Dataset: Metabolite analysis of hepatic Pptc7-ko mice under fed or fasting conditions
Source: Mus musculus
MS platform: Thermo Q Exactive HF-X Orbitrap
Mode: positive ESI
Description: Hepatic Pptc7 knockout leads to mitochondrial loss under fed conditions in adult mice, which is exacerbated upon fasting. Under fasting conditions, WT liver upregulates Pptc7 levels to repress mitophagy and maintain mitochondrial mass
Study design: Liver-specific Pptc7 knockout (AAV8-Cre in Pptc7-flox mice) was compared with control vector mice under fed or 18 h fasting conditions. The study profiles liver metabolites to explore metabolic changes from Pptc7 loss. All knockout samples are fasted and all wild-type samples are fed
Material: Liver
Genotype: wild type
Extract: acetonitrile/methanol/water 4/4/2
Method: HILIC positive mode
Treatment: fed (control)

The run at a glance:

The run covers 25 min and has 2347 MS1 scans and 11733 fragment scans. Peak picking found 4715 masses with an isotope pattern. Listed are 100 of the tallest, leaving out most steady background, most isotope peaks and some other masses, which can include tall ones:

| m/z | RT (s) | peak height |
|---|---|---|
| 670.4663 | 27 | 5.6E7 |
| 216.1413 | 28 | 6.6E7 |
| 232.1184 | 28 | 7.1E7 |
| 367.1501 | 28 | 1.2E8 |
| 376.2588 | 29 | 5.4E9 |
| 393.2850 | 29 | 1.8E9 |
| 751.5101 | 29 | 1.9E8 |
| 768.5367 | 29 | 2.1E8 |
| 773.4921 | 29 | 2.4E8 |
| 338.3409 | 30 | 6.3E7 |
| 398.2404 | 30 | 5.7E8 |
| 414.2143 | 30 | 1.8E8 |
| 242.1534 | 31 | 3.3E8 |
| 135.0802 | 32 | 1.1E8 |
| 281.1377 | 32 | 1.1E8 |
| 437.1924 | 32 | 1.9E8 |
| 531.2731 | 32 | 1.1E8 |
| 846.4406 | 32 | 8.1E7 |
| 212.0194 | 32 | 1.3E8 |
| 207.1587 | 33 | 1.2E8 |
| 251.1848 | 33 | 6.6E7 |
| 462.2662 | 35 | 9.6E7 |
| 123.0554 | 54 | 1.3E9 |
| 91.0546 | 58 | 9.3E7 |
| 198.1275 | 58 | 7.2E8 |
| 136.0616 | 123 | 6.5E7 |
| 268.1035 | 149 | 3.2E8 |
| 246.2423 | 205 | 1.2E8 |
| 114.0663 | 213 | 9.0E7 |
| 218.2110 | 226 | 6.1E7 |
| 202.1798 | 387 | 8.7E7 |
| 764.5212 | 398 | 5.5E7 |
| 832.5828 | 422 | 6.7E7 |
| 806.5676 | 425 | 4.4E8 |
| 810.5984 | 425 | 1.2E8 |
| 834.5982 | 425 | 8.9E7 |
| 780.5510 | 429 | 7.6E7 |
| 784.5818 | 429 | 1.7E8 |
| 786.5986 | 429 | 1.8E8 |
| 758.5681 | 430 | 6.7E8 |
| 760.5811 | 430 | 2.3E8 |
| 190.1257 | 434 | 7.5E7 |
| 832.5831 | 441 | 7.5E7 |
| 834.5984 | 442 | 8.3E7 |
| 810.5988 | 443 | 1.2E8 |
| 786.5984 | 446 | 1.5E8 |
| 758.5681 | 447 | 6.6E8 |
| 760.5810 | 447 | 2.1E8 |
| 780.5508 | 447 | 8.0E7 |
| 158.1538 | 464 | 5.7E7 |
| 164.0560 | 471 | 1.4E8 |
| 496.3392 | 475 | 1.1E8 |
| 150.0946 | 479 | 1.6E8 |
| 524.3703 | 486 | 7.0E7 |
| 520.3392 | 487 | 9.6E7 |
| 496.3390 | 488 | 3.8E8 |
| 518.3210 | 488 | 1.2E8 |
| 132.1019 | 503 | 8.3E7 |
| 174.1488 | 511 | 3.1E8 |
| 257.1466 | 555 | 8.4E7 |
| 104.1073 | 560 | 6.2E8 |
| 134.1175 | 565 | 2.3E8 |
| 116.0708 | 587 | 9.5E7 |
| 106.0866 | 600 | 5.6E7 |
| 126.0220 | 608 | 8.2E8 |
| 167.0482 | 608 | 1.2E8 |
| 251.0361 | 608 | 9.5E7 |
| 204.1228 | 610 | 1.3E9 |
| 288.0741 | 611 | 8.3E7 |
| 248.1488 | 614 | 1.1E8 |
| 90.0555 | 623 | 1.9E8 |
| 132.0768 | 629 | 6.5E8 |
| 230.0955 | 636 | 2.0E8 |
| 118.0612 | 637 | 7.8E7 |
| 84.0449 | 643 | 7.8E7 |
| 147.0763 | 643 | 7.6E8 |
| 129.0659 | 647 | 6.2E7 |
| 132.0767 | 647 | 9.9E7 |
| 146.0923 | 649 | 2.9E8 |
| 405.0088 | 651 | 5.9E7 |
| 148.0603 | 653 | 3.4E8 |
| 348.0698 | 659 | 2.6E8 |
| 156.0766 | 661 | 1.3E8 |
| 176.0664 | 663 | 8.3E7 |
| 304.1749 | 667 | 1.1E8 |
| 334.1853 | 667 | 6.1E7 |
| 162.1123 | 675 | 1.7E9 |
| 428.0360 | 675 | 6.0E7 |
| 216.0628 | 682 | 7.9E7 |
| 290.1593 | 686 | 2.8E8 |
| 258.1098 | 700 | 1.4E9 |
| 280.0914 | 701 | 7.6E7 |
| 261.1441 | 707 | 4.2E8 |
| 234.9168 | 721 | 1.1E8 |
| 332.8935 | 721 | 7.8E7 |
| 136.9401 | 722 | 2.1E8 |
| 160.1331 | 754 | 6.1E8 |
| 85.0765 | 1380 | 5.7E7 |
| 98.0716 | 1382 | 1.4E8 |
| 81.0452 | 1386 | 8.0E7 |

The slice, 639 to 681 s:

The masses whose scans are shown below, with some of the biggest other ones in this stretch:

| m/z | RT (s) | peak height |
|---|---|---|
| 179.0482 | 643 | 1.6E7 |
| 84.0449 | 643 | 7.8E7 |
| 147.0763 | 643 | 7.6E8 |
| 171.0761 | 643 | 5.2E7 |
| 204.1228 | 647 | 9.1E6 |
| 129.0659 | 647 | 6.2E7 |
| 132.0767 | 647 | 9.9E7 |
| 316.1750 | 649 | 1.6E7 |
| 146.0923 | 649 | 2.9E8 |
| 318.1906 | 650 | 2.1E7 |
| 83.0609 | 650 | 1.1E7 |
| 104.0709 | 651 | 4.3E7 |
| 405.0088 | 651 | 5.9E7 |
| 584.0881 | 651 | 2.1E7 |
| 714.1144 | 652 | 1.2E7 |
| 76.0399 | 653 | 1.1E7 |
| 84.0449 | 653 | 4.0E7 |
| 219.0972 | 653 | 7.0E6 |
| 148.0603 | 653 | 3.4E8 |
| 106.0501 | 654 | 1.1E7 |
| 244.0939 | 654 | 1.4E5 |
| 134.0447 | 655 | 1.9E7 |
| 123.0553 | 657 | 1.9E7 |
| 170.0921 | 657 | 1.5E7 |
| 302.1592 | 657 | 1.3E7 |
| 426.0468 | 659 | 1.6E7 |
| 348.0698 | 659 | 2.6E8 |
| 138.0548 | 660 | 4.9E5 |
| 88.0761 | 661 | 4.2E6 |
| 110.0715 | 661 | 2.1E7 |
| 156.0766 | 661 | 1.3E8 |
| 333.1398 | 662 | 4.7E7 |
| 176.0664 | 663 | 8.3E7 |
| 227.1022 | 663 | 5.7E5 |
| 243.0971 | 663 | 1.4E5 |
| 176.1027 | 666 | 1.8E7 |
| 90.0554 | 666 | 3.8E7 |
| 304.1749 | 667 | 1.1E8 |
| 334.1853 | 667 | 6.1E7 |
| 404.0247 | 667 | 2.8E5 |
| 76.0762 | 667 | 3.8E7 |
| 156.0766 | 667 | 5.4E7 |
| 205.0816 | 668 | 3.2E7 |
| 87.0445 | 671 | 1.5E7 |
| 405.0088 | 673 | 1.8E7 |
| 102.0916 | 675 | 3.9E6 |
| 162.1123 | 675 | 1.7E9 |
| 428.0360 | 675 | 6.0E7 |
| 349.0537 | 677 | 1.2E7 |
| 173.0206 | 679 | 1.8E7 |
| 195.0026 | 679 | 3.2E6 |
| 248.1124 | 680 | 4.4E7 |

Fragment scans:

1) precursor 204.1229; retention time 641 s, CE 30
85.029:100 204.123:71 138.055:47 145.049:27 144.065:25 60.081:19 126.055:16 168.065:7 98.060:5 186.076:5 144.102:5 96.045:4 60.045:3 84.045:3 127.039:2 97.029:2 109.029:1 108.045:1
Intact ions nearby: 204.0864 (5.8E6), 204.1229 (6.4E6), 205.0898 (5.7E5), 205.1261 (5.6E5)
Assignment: Tentatively Acetylcarnitine, CC(=O)OC(CC(=O)O)C[N+](C)(C)C or a related isomer (C9H18NO4, [M]+). Likely class: Fatty Acyls.
Fragment ions:
204.123: C9H18NO4+ precursor
145.049: C6H9O4+ loss of C3H9N
144.102: C7H14NO2+ loss of C2H4O2
144.065: C6H10NO3+ loss of C3H8O
138.055: C7H8NO2+
126.055: C6H8NO2+
98.060: C5H8NO+
96.045: C5H6NO+
85.029: C4H5O2+
60.081: C3H10N+

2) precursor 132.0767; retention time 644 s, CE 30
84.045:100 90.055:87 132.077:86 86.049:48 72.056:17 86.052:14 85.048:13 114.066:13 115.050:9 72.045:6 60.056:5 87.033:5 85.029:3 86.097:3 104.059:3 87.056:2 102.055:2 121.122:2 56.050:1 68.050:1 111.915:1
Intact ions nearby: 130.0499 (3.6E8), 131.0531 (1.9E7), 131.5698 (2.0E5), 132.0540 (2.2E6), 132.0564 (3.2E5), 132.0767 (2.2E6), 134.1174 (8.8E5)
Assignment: The ion is C4H10N3O2+. The spectrum may be mixed.

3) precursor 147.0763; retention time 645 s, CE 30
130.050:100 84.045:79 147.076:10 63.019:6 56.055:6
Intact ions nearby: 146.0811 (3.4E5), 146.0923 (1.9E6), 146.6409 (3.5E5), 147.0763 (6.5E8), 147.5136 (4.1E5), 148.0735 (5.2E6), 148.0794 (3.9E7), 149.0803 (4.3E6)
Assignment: C5H11N2O3+; most likely C5H10N2O3 as [M+H]+. No structure assigned.
Candidates for C5H10N2O3 [M+H]+, with the chance of each:
38% Glutamine, NC(=O)CCC(N)C(=O)O
62% not listed
Fragment ions:
147.076: C5H11N2O3+ precursor
130.050: C5H8NO3+ loss of NH3
84.045: C4H6NO+ loss of CH5NO2

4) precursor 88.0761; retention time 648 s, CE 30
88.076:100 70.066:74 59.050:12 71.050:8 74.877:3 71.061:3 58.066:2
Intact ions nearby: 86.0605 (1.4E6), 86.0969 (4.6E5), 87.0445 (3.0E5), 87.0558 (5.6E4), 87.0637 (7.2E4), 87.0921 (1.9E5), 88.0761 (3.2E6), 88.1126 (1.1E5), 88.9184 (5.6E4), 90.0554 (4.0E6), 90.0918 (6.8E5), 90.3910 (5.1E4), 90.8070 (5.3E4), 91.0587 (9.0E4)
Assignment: C4H10NO+; most likely C4H9NO as [M+H]+. No structure assigned.
Candidates for C4H9NO [M+H]+, with the chance of each:
12% 3-aminobut-3-en-2-ol, C=C(N)C(C)O
4% 1-aminobut-3-en-1-ol, C=CCC(N)O
4% 2-methylazetidin-2-ol, CC1(O)CCN1
80% not listed
Fragment ions:
88.076: C4H10NO+ precursor
71.050: C4H7O+ loss of NH3
70.066: C4H8N+ loss of H2O
59.050: C3H7O+ loss of CH3N

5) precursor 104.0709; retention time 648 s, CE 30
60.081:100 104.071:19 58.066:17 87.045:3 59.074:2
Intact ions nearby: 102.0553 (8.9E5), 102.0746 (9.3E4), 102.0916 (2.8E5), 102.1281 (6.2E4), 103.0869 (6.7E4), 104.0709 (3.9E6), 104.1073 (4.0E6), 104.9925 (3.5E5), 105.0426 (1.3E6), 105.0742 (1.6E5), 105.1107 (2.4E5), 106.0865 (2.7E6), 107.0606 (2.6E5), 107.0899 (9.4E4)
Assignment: C4H10NO2+; most likely C4H9NO2 as [M+H]+. No structure assigned. The spectrum may be mixed.
Fragment ions:
104.071: C4H10NO2+ precursor
60.081: C3H10N+ loss of CO2
58.066: C3H8N+ loss of CH2O2

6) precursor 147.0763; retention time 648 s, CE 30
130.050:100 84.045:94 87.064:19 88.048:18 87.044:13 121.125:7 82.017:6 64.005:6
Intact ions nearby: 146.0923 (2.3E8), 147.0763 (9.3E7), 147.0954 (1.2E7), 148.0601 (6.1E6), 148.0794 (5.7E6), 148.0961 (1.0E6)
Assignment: Tentatively Glutamine, NC(=O)CCC(N)C(=O)O (C5H10N2O3, [M+H]+).
Candidates for C5H10N2O3 [M+H]+, with the chance of each:
59% Glutamine, NC(=O)CCC(N)C(=O)O
41% not listed
Fragment ions:
130.050: C5H8NO3+ loss of NH3
87.044: C4H7O2+ loss of CH4N2O
84.045: C4H6NO+ loss of CH5NO2

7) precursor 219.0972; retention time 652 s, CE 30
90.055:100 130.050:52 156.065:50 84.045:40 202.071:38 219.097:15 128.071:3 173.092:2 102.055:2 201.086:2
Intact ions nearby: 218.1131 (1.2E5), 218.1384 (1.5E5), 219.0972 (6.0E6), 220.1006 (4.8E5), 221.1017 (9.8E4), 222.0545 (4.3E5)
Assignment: [M+H]+ of C8H14N2O5, probably gamma-glutamyl-beta-alanine, NC(CCC(=O)NCCC(=O)O)C(=O)O.
Candidates for C8H14N2O5 [M+H]+, with the chance of each:
78% gamma-glutamyl-beta-alanine, NC(CCC(=O)NCCC(=O)O)C(=O)O
4% CC(NC(=O)CCC(N)C(=O)O)C(=O)O
18% not listed
Fragment ions:
219.097: C8H15N2O5+ precursor
202.071: C8H12NO5+ loss of NH3
156.065: C7H10NO3+ loss of CH5NO2
130.050: C5H8NO3+ loss of C3H7NO2
90.055: C3H8NO2+
84.045: C4H6NO+

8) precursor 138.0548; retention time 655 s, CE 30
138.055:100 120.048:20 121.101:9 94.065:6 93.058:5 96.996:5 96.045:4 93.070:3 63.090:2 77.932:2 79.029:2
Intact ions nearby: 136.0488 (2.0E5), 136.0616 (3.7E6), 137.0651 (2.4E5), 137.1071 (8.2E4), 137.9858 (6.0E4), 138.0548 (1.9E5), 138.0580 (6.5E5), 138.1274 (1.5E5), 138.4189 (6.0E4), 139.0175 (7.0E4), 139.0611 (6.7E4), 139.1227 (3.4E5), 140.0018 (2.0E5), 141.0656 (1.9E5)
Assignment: Mass differences fit CO2 to 94.065. Fragments with one fitting formula: 96.045 C5H6NO+, 94.065 C6H8N+, 79.029 C4H3N2+. The spectrum may be mixed.

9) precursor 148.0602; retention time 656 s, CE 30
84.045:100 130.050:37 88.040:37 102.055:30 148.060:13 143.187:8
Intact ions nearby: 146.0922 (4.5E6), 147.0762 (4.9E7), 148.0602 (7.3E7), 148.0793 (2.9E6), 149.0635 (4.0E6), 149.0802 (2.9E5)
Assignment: Tentatively glutamic acid, NC(CCC(=O)O)C(=O)O (C5H9NO4, [M+H]+).
Candidates for C5H9NO4 [M+H]+, with the chance of each:
51% glutamic acid, NC(CCC(=O)O)C(=O)O
8% CC(N)(CC(=O)O)C(=O)O
7% 3-Aminopentanedioic acid, NC(CC(=O)O)CC(=O)O
3% N-methyl-d-aspartic acid, CNC(CC(=O)O)C(=O)O
31% not listed
Fragment ions:
148.060: C5H10NO4+ precursor
130.050: C5H8NO3+ loss of H2O
102.055: C4H8NO2+ loss of CH2O2
88.040: C3H6NO2+ loss of C2H4O2
84.045: C4H6NO+ loss of CH2O2 + H2O

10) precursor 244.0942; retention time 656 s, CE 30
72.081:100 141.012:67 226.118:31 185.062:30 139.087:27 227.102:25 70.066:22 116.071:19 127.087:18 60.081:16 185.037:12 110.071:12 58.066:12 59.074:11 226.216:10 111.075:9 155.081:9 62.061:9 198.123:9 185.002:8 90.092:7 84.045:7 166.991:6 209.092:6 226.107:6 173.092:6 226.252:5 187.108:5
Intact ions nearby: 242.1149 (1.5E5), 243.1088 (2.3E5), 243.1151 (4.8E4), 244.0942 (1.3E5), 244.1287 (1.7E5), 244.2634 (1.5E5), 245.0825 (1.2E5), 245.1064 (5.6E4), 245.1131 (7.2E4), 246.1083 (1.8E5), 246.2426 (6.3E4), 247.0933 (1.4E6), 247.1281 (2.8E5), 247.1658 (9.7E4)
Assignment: Fragments with one fitting formula: 173.092 C7H13N2O3+, 155.081 C7H11N2O2+, 139.087 C7H11N2O+, 127.087 C6H11N2O+, 116.071 C5H10NO2+, 110.071 C5H8N3+, 90.092 C4H12NO+, 84.045 C4H6NO+. The spectrum may be mixed.

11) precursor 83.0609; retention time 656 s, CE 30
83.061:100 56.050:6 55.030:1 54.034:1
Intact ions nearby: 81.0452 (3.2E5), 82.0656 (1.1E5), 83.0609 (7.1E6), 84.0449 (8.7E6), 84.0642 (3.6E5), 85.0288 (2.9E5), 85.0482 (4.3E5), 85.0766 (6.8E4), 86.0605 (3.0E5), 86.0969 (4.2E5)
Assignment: Ion formula probably C4H7N2+. Likely class: Azoles.
Candidates for C4H6N2 [M+H]+, with the chance of each:
32% Fomepizole, Cc1cn[nH]c1
12% 4-methylimidazole, Cc1cnc[nH]1
4% 1-Methylimidazole, Cn1ccnc1
4% 2-Methylimidazole, Cc1ncc[nH]1
48% not listed
Fragment ions:
83.061: C4H7N2+ precursor
56.050: C3H6N+ loss of HCN
55.030: C2H3N2+ loss of C2H4
54.034: C3H4N+ loss of CH3N

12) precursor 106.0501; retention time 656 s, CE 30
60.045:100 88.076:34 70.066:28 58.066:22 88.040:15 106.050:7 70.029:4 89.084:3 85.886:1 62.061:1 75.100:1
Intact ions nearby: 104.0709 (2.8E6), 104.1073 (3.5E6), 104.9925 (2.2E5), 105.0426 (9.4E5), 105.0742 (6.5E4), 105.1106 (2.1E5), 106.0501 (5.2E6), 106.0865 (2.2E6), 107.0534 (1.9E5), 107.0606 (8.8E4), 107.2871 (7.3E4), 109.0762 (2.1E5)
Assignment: [M+H]+ of C3H7NO3, probably SERINE, NC(CO)C(=O)O.
Candidates for C3H7NO3 [M+H]+, with the chance of each:
85% SERINE, NC(CO)C(=O)O
15% not listed
Fragment ions:
106.050: C3H8NO3+ precursor
88.040: C3H6NO2+ loss of H2O
70.029: C3H4NO+ loss of 2 H2O
60.045: C2H6NO+ loss of CH2O2

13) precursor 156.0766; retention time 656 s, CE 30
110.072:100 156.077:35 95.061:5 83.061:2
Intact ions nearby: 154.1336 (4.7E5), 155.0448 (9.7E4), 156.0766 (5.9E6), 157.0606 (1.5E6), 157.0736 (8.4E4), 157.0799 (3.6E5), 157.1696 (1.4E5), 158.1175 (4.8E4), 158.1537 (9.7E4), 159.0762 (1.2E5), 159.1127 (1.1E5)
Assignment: Tentatively histidine, NC(Cc1c[nH]cn1)C(=O)O or a related isomer (C6H9N3O2, [M+H]+).
Candidates for C6H9N3O2 [M+H]+, with the chance of each:
47% histidine, NC(Cc1c[nH]cn1)C(=O)O
53% not listed
Fragment ions:
156.077: C6H10N3O2+ precursor
110.072: C5H8N3+ loss of CH2O2
95.061: C5H7N2+ loss of CH3NO2

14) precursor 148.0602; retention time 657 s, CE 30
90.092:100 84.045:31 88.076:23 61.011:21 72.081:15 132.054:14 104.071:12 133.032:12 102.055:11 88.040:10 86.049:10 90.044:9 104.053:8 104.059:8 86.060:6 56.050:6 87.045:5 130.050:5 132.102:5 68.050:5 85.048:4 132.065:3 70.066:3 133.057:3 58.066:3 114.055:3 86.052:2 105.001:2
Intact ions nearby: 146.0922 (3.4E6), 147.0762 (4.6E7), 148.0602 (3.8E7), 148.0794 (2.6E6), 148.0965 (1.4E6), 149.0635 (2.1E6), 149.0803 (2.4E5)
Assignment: C5H10NO4+; most likely C5H9NO4 as [M+H]+. No structure assigned. Much of the strong signal is not assigned to this ion.

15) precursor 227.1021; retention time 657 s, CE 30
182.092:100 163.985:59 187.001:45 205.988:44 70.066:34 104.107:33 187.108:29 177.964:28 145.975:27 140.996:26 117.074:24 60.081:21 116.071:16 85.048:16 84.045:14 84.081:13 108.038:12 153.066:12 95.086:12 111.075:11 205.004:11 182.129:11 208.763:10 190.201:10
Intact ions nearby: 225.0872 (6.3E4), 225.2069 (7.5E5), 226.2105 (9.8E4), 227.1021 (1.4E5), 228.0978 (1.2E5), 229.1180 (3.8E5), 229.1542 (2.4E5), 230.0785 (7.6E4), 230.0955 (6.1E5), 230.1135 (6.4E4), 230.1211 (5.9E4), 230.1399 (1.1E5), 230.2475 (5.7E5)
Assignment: Ion formula probably C10H15N2O4+. This spectrum alone may not be enough to confirm it. Much of the strong signal is not assigned to this ion.

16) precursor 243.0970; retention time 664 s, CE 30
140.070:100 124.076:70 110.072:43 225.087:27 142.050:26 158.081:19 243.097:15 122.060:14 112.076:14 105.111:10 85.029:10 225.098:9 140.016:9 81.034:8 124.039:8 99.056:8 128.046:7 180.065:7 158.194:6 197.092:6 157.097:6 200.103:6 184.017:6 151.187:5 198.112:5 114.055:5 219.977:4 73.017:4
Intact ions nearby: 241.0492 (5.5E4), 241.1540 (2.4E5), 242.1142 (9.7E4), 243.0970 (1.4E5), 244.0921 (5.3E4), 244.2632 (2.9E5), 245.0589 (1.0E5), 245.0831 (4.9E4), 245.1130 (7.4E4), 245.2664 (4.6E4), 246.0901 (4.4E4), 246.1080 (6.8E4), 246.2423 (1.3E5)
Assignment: Ion formula probably C10H15N2O5+.
Fragment ions:
243.097: C10H15N2O5+ precursor
225.087: C10H13N2O4+ loss of H2O
197.092: C9H13N2O3+ loss of CH2O2
180.065: C9H10NO3+ loss of CH5NO2
158.081: C7H12NO3+ loss of C3H3NO2
157.097: C7H13N2O2+ loss of C3H2O3
142.050: C6H8NO3+
140.070: C7H10NO2+
124.076: C7H10NO+
124.039: C6H6NO2+
122.060: C7H8NO+
114.055: C5H8NO2+
99.056: C4H7N2O+
85.029: C4H5O2+
81.034: C5H5O+

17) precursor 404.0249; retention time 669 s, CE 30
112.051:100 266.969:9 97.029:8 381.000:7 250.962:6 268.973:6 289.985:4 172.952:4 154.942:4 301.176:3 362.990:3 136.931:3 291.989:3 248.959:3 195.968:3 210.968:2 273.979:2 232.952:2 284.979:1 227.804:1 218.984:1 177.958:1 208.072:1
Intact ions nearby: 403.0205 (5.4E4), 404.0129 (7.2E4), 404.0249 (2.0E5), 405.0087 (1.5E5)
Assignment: [M+H]+ of C9H15N3O11P2; probably Cytidine 5'-diphosphate, N=c1ccn(C2OC(COP(=O)(O)OP(=O)(O)O)C(O)C2O)c(O)n1 or a near isomer.
Candidates for C9H15N3O11P2 [M+H]+, with the chance of each:
34% Cytidine 5'-diphosphate, N=c1ccn(C2OC(COP(=O)(O)OP(=O)(O)O)C(O)C2O)c(O)n1
3% Nc1nc(=O)ccn1C1OC(COP(=O)(O)OP(=O)(O)O)C(O)C1O
63% not listed
Fragment ions:
268.973: C5H7N2O7P2+
250.962: C5H5N2O6P2+
112.051: C4H6N3O+
97.029: C5H5O2+

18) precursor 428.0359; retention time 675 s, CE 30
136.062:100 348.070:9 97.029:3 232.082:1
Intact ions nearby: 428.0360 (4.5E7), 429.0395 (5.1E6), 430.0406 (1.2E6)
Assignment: Tentatively Adenosine 5'-diphosphate, Nc1ncnc2c1ncn2C1OC(COP(=O)(O)OP(=O)(O)O)C(O)C1O (C10H15N5O10P2, [M+H]+). Likely class: Purine nucleotides.
Candidates for C10H15N5O10P2 [M+H]+, with the chance of each:
69% Adenosine 5'-diphosphate, Nc1ncnc2c1ncn2C1OC(COP(=O)(O)OP(=O)(O)O)C(O)C1O
5% Adenosine 3',5'-diphosphate, Nc1ncnc2c1ncn2C1OC(COP(=O)(O)O)C(OP(=O)(O)O)C1O
26% not listed
Fragment ions:
348.070: C10H15N5O7P+ loss of HPO3
136.062: C5H6N5+

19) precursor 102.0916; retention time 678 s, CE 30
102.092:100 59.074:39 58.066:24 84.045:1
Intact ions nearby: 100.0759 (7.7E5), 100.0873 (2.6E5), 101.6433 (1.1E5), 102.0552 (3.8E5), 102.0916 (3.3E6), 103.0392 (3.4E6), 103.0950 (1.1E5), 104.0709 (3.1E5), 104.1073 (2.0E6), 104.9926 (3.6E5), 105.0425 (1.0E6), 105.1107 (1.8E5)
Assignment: [M]+ of C5H12NO; probably Glycine betaine aldehyde, C[N+](C)(C)CC=O or a near isomer.
Candidates for C5H12NO [M]+, with the chance of each:
42% Glycine betaine aldehyde, C[N+](C)(C)CC=O
58% not listed
Fragment ions:
102.092: C5H12NO+ precursor
58.066: C3H8N+ loss of C2H4O

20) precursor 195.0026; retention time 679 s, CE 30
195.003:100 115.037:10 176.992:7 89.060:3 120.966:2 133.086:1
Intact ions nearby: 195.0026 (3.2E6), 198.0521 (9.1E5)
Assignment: Ion formula probably C3H9NaO6P+. May be an in-source fragment.
Fragment ions:
195.003: C3H9NaO6P+ precursor
176.992: C3H7NaO5P+ loss of H2O
120.966: H3NaO4P+ loss of C3H6O2
115.037: C3H8NaO3+ loss of HPO3

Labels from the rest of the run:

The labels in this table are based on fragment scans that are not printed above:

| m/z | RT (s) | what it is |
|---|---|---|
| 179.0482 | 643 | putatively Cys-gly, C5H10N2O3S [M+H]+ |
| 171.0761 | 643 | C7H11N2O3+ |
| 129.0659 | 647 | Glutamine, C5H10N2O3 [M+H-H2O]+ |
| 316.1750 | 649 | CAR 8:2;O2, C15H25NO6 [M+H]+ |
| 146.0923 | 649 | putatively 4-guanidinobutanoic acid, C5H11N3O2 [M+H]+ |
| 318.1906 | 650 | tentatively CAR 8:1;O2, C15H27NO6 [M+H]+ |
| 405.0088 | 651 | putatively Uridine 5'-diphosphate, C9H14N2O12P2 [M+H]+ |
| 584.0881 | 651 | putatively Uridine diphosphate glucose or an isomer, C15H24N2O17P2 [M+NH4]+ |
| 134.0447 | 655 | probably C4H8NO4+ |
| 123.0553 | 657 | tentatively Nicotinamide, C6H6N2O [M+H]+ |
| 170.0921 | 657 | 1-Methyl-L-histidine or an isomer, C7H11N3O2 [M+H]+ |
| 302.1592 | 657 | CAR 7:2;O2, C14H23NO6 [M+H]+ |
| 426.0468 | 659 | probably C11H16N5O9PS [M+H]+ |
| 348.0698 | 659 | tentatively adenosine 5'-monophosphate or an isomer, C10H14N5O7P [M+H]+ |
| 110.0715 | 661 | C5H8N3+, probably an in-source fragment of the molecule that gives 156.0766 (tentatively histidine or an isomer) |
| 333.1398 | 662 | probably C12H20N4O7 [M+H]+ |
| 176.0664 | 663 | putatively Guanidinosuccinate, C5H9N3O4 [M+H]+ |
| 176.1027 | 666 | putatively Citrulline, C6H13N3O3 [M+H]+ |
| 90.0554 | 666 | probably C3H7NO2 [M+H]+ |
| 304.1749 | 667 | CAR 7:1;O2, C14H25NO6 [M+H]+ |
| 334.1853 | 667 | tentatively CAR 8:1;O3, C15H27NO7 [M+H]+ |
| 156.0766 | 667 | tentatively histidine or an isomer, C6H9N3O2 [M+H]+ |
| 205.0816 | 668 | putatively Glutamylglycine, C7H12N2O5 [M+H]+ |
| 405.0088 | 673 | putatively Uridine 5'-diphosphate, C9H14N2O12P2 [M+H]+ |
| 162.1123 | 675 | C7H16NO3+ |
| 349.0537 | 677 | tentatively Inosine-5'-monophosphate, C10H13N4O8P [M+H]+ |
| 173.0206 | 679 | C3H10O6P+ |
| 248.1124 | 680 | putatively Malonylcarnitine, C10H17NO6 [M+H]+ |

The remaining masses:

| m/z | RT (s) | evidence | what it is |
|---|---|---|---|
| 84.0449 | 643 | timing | probably an in-source fragment of the molecule that gives 147.0763 (tentatively Glutamine) |
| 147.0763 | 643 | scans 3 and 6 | tentatively Glutamine, C5H10N2O3 [M+H]+ |
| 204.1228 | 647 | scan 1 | tentatively Acetylcarnitine or an isomer, C9H18NO4 [M]+ |
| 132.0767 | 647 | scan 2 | probably C4H10N3O2+ (the spectrum may be mixed) |
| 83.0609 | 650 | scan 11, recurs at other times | tentatively C4H7N2+ (perhaps background, or a peak's tail) |
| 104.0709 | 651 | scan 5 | probably C4H9NO2 [M+H]+ (the spectrum may be mixed) |
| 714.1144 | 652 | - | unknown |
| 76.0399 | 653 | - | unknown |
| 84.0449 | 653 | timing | probably an in-source fragment of the molecule that gives 148.0603 (tentatively glutamic acid) |
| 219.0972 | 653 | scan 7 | likely gamma-glutamyl-beta-alanine, C8H14N2O5 [M+H]+ |
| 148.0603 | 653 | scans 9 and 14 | tentatively glutamic acid, C5H9NO4 [M+H]+ |
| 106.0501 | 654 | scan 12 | likely SERINE, C3H7NO3 [M+H]+ |
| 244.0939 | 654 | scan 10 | unknown |
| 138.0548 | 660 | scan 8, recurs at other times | unknown (perhaps background, or a peak's tail) |
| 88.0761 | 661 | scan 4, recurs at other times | probably C4H9NO [M+H]+ (perhaps background, or a peak's tail) |
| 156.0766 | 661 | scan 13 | tentatively histidine or an isomer, C6H9N3O2 [M+H]+ |
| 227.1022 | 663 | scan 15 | tentatively C10H15N2O4+ (the spectrum may be mixed) |
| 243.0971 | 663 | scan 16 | tentatively C10H15N2O5+ |
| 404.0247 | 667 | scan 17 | likely Cytidine 5'-diphosphate or an isomer, C9H15N3O11P2 [M+H]+ |
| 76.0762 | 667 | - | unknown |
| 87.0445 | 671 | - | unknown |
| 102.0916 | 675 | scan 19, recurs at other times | likely Glycine betaine aldehyde or an isomer, C5H12NO [M]+ (perhaps background, or a peak's tail) |
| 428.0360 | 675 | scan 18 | tentatively Adenosine 5'-diphosphate, C10H15N5O10P2 [M+H]+ |
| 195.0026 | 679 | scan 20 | tentatively C3H9NaO6P+ |

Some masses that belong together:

- At 643 s, 2 masses probably come from one molecule, tentatively Glutamine (C5H10N2O3): 147.0763 [M+H]+ and 84.0449 fragment.
- At 653 s, 2 masses probably come from one molecule, tentatively glutamic acid (C5H9NO4): 148.0603 [M+H]+ and 84.0449 fragment.
- At 661 s, 2 masses probably come from one molecule, tentatively histidine or an isomer (C6H9N3O2): 156.0766 [M+H]+ and 110.0715 fragment.